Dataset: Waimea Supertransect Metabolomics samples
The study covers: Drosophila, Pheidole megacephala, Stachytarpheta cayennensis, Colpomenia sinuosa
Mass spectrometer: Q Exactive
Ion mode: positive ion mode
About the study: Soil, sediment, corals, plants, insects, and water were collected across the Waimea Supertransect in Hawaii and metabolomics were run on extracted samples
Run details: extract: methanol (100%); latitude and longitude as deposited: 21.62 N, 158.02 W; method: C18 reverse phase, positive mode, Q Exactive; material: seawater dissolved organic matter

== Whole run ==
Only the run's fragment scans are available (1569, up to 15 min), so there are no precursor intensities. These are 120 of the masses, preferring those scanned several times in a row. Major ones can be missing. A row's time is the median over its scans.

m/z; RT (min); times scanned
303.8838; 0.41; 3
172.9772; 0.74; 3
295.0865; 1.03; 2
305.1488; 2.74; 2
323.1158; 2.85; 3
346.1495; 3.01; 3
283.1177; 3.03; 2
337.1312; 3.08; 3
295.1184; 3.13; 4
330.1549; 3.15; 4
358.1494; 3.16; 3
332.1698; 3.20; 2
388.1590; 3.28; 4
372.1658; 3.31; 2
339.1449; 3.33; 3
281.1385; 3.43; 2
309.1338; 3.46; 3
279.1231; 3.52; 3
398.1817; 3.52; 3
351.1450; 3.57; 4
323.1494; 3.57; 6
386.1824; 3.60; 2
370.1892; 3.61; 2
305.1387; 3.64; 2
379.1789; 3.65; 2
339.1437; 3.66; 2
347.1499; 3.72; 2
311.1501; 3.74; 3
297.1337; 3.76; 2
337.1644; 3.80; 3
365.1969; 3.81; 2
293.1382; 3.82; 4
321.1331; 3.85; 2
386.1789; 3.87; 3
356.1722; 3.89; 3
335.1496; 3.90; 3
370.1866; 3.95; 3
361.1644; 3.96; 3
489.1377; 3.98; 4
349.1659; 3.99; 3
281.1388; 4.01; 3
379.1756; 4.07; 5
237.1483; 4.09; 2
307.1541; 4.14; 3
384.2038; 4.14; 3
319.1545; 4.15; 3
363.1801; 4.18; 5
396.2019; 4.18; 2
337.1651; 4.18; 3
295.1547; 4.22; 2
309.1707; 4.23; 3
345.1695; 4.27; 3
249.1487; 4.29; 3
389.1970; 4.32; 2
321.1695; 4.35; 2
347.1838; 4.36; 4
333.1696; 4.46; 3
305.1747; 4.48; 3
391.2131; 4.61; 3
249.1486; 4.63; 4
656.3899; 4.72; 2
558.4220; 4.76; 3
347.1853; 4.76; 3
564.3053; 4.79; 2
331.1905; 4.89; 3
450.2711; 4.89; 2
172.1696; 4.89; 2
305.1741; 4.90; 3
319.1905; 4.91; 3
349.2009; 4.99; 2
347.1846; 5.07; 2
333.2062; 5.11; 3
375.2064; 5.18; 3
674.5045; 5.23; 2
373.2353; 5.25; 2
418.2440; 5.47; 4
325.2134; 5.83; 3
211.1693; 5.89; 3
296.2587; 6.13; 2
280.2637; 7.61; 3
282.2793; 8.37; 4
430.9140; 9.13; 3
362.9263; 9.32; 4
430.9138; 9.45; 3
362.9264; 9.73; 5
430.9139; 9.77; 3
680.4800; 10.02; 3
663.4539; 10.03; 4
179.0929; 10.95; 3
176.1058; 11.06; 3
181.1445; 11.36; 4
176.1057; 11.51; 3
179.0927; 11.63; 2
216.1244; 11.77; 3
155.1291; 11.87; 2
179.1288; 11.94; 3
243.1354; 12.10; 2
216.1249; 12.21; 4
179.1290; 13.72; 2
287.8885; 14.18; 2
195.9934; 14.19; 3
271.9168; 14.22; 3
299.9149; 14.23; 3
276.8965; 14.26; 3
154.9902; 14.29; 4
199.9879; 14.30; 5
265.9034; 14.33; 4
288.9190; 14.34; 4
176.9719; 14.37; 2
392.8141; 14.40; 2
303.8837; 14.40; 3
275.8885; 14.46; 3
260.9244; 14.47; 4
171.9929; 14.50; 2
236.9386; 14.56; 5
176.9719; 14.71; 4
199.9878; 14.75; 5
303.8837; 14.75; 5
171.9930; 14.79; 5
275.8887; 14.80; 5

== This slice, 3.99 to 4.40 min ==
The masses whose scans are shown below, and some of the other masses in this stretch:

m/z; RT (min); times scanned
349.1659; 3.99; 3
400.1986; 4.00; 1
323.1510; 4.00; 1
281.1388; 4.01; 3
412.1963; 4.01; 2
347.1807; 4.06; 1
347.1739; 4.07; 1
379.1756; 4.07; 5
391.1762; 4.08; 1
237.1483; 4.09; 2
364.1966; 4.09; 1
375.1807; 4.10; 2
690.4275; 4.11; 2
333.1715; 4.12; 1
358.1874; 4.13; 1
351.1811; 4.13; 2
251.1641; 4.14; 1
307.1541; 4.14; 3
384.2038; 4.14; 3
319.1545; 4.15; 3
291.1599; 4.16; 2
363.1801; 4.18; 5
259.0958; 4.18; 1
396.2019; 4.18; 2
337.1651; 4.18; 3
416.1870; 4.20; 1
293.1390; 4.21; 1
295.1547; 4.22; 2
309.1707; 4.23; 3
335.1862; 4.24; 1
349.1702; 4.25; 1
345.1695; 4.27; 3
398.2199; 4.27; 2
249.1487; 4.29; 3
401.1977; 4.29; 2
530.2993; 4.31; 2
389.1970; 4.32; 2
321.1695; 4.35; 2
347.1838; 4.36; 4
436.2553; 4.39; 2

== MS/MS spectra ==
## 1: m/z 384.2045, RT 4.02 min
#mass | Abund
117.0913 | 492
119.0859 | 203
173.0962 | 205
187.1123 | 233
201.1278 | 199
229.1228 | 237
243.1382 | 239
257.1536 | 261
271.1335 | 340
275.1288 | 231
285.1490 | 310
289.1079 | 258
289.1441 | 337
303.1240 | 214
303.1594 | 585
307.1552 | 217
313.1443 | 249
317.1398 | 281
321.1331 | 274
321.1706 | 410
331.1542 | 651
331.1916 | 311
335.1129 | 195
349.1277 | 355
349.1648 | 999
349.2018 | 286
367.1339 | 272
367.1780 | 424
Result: C19H30NO7+; most likely C19H26O7 as [M+NH4]+. No structure assigned. A better scan would help confirm this. Estimated probability 0.73.
Peak formulas, by exact mass:
  367.1780 C19H27O7+
  349.1648 C19H25O6+
  331.1542 C19H23O5+
  321.1706 C18H25O5+
  321.1331 C17H21O6+
  317.1398 C18H21O5+
  313.1443 C19H21O4+
  307.1552 C17H23O5+
  303.1594 C18H23O4+
  303.1240 C17H19O5+
  289.1441 C17H21O4+
  289.1079 C16H17O5+
  285.1490 C18H21O3+
  275.1288 C16H19O4+
  271.1335 C17H19O3+
  257.1536 C17H21O2+
  243.1382 C16H19O2+
  201.1278 C14H17O+
  187.1123 C13H15O+
  173.0962 C12H13O+
  119.0859 C9H11+
  117.0913 C6H13O2+

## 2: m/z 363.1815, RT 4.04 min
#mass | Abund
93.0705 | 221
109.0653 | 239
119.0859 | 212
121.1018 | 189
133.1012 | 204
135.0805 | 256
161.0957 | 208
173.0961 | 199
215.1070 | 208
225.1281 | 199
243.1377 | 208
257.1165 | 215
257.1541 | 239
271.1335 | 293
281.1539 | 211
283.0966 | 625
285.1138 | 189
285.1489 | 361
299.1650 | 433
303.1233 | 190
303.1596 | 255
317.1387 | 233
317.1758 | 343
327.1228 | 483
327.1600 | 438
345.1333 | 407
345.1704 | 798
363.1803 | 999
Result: C20H27O6+; most likely C20H26O6 as [M+H]+. No structure assigned. Estimated probability 0.79.
Peak formulas, by exact mass:
  363.1803 precursor
  345.1704 C20H25O5+
  327.1600 C20H23O4+
  317.1758 C19H25O4+
  317.1387 C18H21O5+
  303.1596 C18H23O4+
  303.1233 C17H19O5+
  299.1650 C19H23O3+
  285.1489 C18H21O3+
  285.1138 C17H17O4+
  283.0966 C17H15O4+
  281.1539 C19H21O2+
  271.1335 C17H19O3+
  257.1541 C17H21O2+
  243.1377 C16H19O2+
  225.1281 C16H17O+
  215.1070 C14H15O2+
  173.0961 C12H13O+
  135.0805 C9H11O+
  133.1012 C10H13+
  121.1018 C9H13+
  119.0859 C9H11+
  109.0653 C7H9O+
  93.0705 C7H9+

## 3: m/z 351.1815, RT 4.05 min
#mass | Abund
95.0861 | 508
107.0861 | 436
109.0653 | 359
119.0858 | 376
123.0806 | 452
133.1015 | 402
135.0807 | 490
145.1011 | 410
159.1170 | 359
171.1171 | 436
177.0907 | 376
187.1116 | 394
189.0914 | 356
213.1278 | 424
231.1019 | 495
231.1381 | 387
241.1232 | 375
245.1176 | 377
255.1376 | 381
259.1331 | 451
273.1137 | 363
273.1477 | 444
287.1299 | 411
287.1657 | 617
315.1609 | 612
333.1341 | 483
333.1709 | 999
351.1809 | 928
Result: Best ion formula, uncertain: C19H27O6+. Estimated probability 0.84.
Peak formulas, by exact mass:
  351.1809 precursor
  333.1709 C19H25O5+
  315.1609 C19H23O4+
  287.1657 C18H23O3+
  287.1299 C17H19O4+
  273.1137 C16H17O4+
  259.1331 C16H19O3+
  255.1376 C17H19O2+
  245.1176 C15H17O3+
  241.1232 C16H17O2+
  231.1381 C15H19O2+
  231.1019 C14H15O3+
  213.1278 C15H17O+
  189.0914 C12H13O2+
  187.1116 C13H15O+
  177.0907 C11H13O2+
  171.1171 C13H15+
  159.1170 C12H15+
  145.1011 C11H13+
  135.0807 C9H11O+
  133.1015 C10H13+
  123.0806 C8H11O+
  119.0858 C9H11+
  109.0653 C7H9O+
  107.0861 C8H11+
  95.0861 C7H11+

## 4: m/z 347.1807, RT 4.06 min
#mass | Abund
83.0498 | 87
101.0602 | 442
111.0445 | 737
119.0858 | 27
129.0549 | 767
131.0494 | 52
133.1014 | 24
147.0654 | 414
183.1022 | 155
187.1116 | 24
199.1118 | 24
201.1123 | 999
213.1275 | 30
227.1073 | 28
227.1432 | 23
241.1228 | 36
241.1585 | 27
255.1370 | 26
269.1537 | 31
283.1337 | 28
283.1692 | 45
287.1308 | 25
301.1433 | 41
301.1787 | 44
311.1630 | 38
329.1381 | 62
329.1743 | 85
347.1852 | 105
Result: By mass alone: 101.0602 C5H9O2+, 83.0498 C5H7O+.

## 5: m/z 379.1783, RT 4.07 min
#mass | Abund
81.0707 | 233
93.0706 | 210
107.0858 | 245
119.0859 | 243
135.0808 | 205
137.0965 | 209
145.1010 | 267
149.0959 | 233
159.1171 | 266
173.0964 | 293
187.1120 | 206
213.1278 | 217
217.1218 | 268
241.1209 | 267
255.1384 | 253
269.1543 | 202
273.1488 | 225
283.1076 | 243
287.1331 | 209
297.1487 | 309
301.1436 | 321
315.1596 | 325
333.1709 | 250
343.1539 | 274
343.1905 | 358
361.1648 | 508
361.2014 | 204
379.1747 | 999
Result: C20H27O7+; most likely C20H26O7 as [M+H]+. No structure assigned. Estimated probability 0.86.
Peak formulas, by exact mass:
  379.1747 precursor
  361.1648 C20H25O6+
  343.1539 C20H23O5+
  333.1709 C19H25O5+
  315.1596 C19H23O4+
  301.1436 C18H21O4+
  297.1487 C19H21O3+
  273.1488 C17H21O3+
  269.1543 C18H21O2+
  255.1384 C17H19O2+
  213.1278 C15H17O+
  187.1120 C13H15O+
  173.0964 C12H13O+
  159.1171 C12H15+
  149.0959 C10H13O+
  145.1010 C11H13+
  137.0965 C9H13O+
  135.0808 C9H11O+
  119.0859 C9H11+
  107.0858 C8H11+
  93.0706 C7H9+
  81.0707 C6H9+

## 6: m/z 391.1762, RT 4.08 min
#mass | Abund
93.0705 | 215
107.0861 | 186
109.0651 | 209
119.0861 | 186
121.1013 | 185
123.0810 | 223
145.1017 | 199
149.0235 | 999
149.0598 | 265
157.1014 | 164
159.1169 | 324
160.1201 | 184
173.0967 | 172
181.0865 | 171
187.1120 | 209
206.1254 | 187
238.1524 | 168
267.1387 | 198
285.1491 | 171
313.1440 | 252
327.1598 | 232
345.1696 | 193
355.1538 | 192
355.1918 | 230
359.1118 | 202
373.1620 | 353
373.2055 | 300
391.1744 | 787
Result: C21H27O7+; most likely C21H26O7 as [M+H]+. No structure assigned. Estimated probability 0.75.
Peak formulas, by exact mass:
  391.1744 precursor
  355.1538 C21H23O5+
  345.1696 C20H25O5+
  327.1598 C20H23O4+
  313.1440 C19H21O4+
  285.1491 C18H21O3+
  267.1387 C18H19O2+
  187.1120 C13H15O+
  181.0865 C10H13O3+
  173.0967 C12H13O+
  159.1169 C12H15+
  157.1014 C12H13+
  149.0598 C9H9O2+
  149.0235 C8H5O3+
  145.1017 C11H13+
  123.0810 C8H11O+
  121.1013 C9H13+
  119.0861 C9H11+
  109.0651 C7H9O+
  107.0861 C8H11+
  93.0705 C7H9+

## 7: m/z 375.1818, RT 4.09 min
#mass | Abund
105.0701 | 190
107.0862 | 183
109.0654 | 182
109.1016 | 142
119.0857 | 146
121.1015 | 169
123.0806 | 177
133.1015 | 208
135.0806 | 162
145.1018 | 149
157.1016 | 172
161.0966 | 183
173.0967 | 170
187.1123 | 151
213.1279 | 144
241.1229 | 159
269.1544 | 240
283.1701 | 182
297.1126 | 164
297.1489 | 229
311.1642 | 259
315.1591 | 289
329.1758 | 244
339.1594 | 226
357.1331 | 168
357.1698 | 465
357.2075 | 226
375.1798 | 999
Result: C21H27O6+; most likely C21H26O6 as [M+H]+. No structure assigned. Estimated probability 0.82.
Peak formulas, by exact mass:
  375.1798 precursor
  357.1698 C21H25O5+
  339.1594 C21H23O4+
  329.1758 C20H25O4+
  315.1591 C19H23O4+
  311.1642 C20H23O3+
  297.1489 C19H21O3+
  297.1126 C18H17O4+
  283.1701 C19H23O2+
  269.1544 C18H21O2+
  241.1229 C16H17O2+
  213.1279 C15H17O+
  187.1123 C13H15O+
  173.0967 C12H13O+
  161.0966 C11H13O+
  157.1016 C12H13+
  145.1018 C11H13+
  135.0806 C9H11O+
  133.1015 C10H13+
  123.0806 C8H11O+
  121.1015 C9H13+
  119.0857 C9H11+
  109.1016 C8H13+
  109.0654 C7H9O+
  107.0862 C8H11+
  105.0701 C8H9+

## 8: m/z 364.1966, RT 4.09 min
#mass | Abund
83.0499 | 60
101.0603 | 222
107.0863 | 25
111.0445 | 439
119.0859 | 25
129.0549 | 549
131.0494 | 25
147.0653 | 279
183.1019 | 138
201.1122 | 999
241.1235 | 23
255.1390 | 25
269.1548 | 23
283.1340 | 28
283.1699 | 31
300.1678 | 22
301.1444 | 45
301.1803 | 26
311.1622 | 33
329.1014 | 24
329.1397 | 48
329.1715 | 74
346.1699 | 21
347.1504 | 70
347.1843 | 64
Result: C16H30NO8+; most likely C16H26O8 as [M+NH4]+. No structure assigned. Estimated probability 0.98. Likely class: Carboxylic acids and derivatives.
Candidates for C16H26O8 [M+NH4]+, with the chance of each:
  6-[4-(5-carboxypentanoyloxy)butoxy]-6-oxohexanoic acid, O=C(O)CCCCC(=O)OCCCCOC(=O)CCCCC(=O)O, p=37%
  6-[3-(5-carboxypentanoyloxy)butoxy]-6-oxohexanoic acid, CC(CCOC(=O)CCCCC(=O)O)OC(=O)CCCCC(=O)O, p=10%
  not listed, p=53%
Peak formulas, by exact mass:
  201.1122 C10H17O4+
  183.1019 C10H15O3+
  147.0653 C6H11O4+
  129.0549 C6H9O3+
  111.0445 C6H7O2+
  101.0603 C5H9O2+
  83.0499 C5H7O+

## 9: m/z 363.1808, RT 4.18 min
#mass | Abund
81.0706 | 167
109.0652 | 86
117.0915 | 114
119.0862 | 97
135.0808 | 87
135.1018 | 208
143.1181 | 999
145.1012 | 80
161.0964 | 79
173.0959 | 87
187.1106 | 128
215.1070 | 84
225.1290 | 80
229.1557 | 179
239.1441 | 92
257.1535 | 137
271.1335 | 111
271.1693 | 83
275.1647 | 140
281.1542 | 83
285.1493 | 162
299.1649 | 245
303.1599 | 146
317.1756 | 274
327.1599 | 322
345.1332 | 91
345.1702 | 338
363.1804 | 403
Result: C20H27O6+; most likely C20H26O6 as [M+H]+. No structure assigned. Estimated probability 0.84.
Peak formulas, by exact mass:
  363.1804 precursor
  345.1702 C20H25O5+
  327.1599 C20H23O4+
  317.1756 C19H25O4+
  303.1599 C18H23O4+
  299.1649 C19H23O3+
  285.1493 C18H21O3+
  281.1542 C19H21O2+
  275.1647 C17H23O3+
  271.1693 C18H23O2+
  271.1335 C17H19O3+
  257.1535 C17H21O2+
  239.1441 C17H19O+
  225.1290 C16H17O+
  215.1070 C14H15O2+
  173.0959 C12H13O+
  161.0964 C11H13O+
  145.1012 C11H13+
  135.1018 C6H15O3+
  135.0808 C9H11O+
  119.0862 C9H11+
  117.0915 C6H13O2+
  109.0652 C7H9O+
  81.0706 C6H9+

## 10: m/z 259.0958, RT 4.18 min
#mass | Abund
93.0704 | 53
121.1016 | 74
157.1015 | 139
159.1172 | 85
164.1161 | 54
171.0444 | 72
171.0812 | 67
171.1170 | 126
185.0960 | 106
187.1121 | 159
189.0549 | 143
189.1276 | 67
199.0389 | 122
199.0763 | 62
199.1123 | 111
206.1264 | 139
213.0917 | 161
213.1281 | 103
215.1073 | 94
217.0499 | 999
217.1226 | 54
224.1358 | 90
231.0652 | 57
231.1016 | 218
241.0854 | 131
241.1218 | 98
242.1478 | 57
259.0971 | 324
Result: The ion is C15H15O4+. Estimated probability 1.00.
Peak formulas, by exact mass:
  259.0971 precursor
  231.1016 C14H15O3+
  231.0652 C13H11O4+
  217.0499 C12H9O4+
  215.1073 C14H15O2+
  213.0917 C14H13O2+
  199.0763 C13H11O2+
  199.0389 C12H7O3+
  189.0549 C11H9O3+
  187.1121 C13H15O+
  185.0960 C13H13O+
  171.1170 C13H15+
  171.0812 C12H11O+
  171.0444 C11H7O2+
  159.1172 C12H15+
  157.1015 C12H13+
  93.0704 C7H9+

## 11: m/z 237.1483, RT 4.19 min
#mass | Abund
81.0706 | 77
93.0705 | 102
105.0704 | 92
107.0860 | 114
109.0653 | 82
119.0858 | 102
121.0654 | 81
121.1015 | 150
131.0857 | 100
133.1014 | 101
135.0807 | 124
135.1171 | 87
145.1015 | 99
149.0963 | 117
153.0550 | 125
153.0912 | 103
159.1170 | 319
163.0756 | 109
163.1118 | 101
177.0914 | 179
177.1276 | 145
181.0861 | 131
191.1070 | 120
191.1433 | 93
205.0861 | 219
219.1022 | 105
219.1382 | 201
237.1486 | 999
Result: C14H21O3+; most likely C14H20O3 as [M+H]+. No structure assigned. Estimated probability 0.86.
Peak formulas, by exact mass:
  237.1486 precursor
  219.1382 C14H19O2+
  191.1433 C13H19O+
  191.1070 C12H15O2+
  181.0861 C10H13O3+
  177.1276 C12H17O+
  177.0914 C11H13O2+
  163.1118 C11H15O+
  163.0756 C10H11O2+
  159.1170 C12H15+
  153.0912 C9H13O2+
  153.0550 C8H9O3+
  149.0963 C10H13O+
  145.1015 C11H13+
  135.1171 C10H15+
  135.0807 C9H11O+
  133.1014 C10H13+
  131.0857 C10H11+
  121.1015 C9H13+
  121.0654 C8H9O+
  119.0858 C9H11+
  109.0653 C7H9O+
  107.0860 C8H11+
  105.0704 C8H9+
  93.0705 C7H9+
  81.0706 C6H9+

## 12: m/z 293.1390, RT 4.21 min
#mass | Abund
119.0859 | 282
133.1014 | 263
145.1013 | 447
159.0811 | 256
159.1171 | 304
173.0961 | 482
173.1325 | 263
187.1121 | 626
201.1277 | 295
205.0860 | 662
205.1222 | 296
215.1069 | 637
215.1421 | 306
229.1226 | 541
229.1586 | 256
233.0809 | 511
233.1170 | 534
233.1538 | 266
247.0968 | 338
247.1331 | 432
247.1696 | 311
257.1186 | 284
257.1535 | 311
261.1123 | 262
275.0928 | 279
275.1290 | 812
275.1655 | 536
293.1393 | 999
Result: The ion is C16H21O5+. Estimated probability 1.00.
Peak formulas, by exact mass:
  293.1393 precursor
  275.1290 C16H19O4+
  261.1123 C15H17O4+
  257.1186 C16H17O3+
  247.1331 C15H19O3+
  247.0968 C14H15O4+
  233.1170 C14H17O3+
  233.0809 C13H13O4+
  229.1226 C15H17O2+
  215.1069 C14H15O2+
  205.1222 C13H17O2+
  205.0860 C12H13O3+
  201.1277 C14H17O+
  187.1121 C13H15O+
  173.1325 C13H17+
  173.0961 C12H13O+
  159.1171 C12H15+
  159.0811 C11H11O+
  145.1013 C11H13+
  133.1014 C10H13+
  119.0859 C9H11+

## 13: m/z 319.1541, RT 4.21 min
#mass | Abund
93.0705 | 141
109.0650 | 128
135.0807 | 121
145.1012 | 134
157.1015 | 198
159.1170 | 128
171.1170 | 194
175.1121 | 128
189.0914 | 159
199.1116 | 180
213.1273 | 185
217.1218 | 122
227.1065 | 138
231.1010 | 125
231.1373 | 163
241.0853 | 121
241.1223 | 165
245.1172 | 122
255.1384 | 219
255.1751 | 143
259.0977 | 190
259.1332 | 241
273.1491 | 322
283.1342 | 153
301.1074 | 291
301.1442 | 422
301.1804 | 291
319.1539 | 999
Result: The ion is C18H23O5+. Possibly formed in the source. Estimated probability 1.00.
Peak formulas, by exact mass:
  319.1539 precursor
  301.1442 C18H21O4+
  283.1342 C18H19O3+
  273.1491 C17H21O3+
  259.1332 C16H19O3+
  259.0977 C15H15O4+
  255.1384 C17H19O2+
  245.1172 C15H17O3+
  241.1223 C16H17O2+
  227.1065 C15H15O2+
  213.1273 C15H17O+
  199.1116 C14H15O+
  189.0914 C12H13O2+
  175.1121 C12H15O+
  171.1170 C13H15+
  159.1170 C12H15+
  157.1015 C12H13+
  145.1012 C11H13+
  135.0807 C9H11O+
  109.0650 C7H9O+
  93.0705 C7H9+

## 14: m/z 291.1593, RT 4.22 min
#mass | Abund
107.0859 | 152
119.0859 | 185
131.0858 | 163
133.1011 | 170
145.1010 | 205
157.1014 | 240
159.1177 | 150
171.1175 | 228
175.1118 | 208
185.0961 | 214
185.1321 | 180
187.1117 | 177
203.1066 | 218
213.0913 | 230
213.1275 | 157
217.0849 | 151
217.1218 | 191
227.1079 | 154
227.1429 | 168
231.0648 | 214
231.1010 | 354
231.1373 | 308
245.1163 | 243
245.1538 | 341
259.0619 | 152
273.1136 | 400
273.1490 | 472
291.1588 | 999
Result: The ion is C17H23O4+. Possibly formed in the source. Estimated probability 1.00.
Peak formulas, by exact mass:
  291.1588 precursor
  273.1490 C17H21O3+
  245.1538 C16H21O2+
  227.1429 C16H19O+
  227.1079 C15H15O2+
  213.1275 C15H17O+
  213.0913 C14H13O2+
  203.1066 C13H15O2+
  187.1117 C13H15O+
  185.1321 C14H17+
  185.0961 C13H13O+
  175.1118 C12H15O+
  171.1175 C13H15+
  159.1177 C12H15+
  157.1014 C12H13+
  145.1010 C11H13+
  133.1011 C10H13+
  131.0858 C10H11+
  119.0859 C9H11+
  107.0859 C8H11+

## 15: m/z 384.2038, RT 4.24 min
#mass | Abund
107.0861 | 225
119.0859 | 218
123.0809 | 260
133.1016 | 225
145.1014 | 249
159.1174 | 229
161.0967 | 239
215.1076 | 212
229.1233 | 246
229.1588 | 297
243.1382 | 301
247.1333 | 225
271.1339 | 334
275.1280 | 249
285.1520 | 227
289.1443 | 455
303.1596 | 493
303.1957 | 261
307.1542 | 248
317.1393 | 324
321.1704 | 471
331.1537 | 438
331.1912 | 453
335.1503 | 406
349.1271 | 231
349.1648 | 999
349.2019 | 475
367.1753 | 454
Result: C19H30NO7+; most likely C19H26O7 as [M+NH4]+. No structure assigned. Estimated probability 0.97.
Peak formulas, by exact mass:
  367.1753 C19H27O7+
  349.1648 C19H25O6+
  335.1503 C18H23O6+
  331.1537 C19H23O5+
  321.1704 C18H25O5+
  317.1393 C18H21O5+
  307.1542 C17H23O5+
  303.1596 C18H23O4+
  289.1443 C17H21O4+
  275.1280 C16H19O4+
  271.1339 C17H19O3+
  247.1333 C15H19O3+
  243.1382 C16H19O2+
  229.1588 C16H21O+
  161.0967 C11H13O+
  159.1174 C12H15+
  145.1014 C11H13+
  133.1016 C10H13+
  123.0809 C8H11O+
  119.0859 C9H11+
  107.0861 C8H11+

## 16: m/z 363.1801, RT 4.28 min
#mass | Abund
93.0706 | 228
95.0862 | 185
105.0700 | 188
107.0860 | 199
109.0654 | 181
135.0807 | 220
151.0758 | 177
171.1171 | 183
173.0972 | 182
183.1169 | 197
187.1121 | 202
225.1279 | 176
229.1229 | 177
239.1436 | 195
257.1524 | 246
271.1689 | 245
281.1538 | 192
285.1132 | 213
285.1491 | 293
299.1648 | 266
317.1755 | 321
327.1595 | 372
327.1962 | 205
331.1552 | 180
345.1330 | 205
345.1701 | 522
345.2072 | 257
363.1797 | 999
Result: The ion is C20H27O6+. Estimated probability 1.00.
Peak formulas, by exact mass:
  363.1797 precursor
  345.1701 C20H25O5+
  331.1552 C19H23O5+
  327.1595 C20H23O4+
  317.1755 C19H25O4+
  299.1648 C19H23O3+
  285.1491 C18H21O3+
  285.1132 C17H17O4+
  281.1538 C19H21O2+
  271.1689 C18H23O2+
  239.1436 C17H19O+
  229.1229 C15H17O2+
  225.1279 C16H17O+
  187.1121 C13H15O+
  183.1169 C14H15+
  173.0972 C12H13O+
  171.1171 C13H15+
  151.0758 C9H11O2+
  135.0807 C9H11O+
  109.0654 C7H9O+
  107.0860 C8H11+
  105.0700 C8H9+
  95.0862 C7H11+
  93.0706 C7H9+

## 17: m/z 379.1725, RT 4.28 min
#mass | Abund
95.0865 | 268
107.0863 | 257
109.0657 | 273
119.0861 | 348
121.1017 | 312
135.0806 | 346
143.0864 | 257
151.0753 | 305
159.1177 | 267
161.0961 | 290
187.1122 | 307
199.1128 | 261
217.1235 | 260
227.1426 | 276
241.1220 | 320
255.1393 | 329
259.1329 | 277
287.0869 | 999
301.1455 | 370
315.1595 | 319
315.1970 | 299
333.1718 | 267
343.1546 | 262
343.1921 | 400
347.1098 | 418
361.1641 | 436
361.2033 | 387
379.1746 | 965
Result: Neutral losses: H2O to 361.1641. By mass alone: 159.1177 C12H15+, 143.0864 C11H11+, 121.1017 C9H13+, 119.0861 C9H11+, 109.0657 C7H9O+, 107.0863 C8H11+, 95.0865 C7H11+.

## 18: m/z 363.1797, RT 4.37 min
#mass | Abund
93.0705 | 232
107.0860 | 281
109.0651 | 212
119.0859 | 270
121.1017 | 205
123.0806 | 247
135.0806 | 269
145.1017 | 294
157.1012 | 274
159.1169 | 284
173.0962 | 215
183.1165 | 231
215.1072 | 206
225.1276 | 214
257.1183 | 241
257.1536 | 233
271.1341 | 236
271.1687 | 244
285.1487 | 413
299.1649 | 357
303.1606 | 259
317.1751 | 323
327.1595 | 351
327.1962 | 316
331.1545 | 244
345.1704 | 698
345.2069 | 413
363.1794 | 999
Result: C20H27O6+; most likely C20H26O6 as [M+H]+. No structure assigned. Estimated probability 0.71.
Peak formulas, by exact mass:
  363.1794 precursor
  345.1704 C20H25O5+
  331.1545 C19H23O5+
  327.1595 C20H23O4+
  317.1751 C19H25O4+
  303.1606 C18H23O4+
  299.1649 C19H23O3+
  285.1487 C18H21O3+
  271.1687 C18H23O2+
  271.1341 C17H19O3+
  257.1536 C17H21O2+
  257.1183 C16H17O3+
  225.1276 C16H17O+
  215.1072 C14H15O2+
  183.1165 C14H15+
  173.0962 C12H13O+
  159.1169 C12H15+
  157.1012 C12H13+
  145.1017 C11H13+
  135.0806 C9H11O+
  123.0806 C8H11O+
  121.1017 C9H13+
  119.0859 C9H11+
  109.0651 C7H9O+
  107.0860 C8H11+
  93.0705 C7H9+

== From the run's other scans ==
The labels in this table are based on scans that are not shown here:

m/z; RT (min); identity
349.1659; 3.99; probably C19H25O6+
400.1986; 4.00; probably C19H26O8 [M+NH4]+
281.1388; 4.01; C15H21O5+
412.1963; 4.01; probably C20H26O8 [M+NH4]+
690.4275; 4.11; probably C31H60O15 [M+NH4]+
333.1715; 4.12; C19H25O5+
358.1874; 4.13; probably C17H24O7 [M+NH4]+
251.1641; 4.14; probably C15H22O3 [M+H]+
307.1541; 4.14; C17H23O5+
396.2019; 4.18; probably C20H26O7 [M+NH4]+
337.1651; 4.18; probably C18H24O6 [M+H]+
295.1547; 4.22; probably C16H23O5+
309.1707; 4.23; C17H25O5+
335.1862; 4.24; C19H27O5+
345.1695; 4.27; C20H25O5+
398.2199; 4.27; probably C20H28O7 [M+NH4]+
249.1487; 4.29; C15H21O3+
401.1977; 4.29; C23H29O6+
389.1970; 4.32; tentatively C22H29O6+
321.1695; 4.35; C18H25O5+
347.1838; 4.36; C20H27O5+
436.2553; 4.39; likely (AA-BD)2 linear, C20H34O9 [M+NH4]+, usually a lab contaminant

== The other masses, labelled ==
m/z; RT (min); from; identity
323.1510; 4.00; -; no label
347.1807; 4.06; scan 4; no label
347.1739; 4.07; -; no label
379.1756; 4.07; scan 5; probably C20H26O7 [M+H]+
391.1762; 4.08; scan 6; probably C21H26O7 [M+H]+
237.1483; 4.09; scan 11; probably C14H20O3 [M+H]+
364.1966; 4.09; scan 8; probably C16H26O8 [M+NH4]+
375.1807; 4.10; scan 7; probably C21H26O6 [M+H]+
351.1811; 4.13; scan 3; tentatively C19H27O6+
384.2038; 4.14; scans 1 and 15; probably C19H26O7 [M+NH4]+
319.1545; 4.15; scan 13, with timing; probably [M+H-H2O]+ of the molecule that gives 337.1651 (C18H24O6)
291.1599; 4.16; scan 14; C17H23O4+
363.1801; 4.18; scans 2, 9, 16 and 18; probably C20H26O6 [M+H]+
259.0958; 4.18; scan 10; C15H15O4+
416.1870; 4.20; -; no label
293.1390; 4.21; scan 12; C16H21O5+
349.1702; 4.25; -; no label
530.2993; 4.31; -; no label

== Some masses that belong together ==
- At 4.18 min, 2 masses probably come from one molecule, C18H24O6: 337.1651 [M+H]+ and 319.1545 [M+H-H2O]+.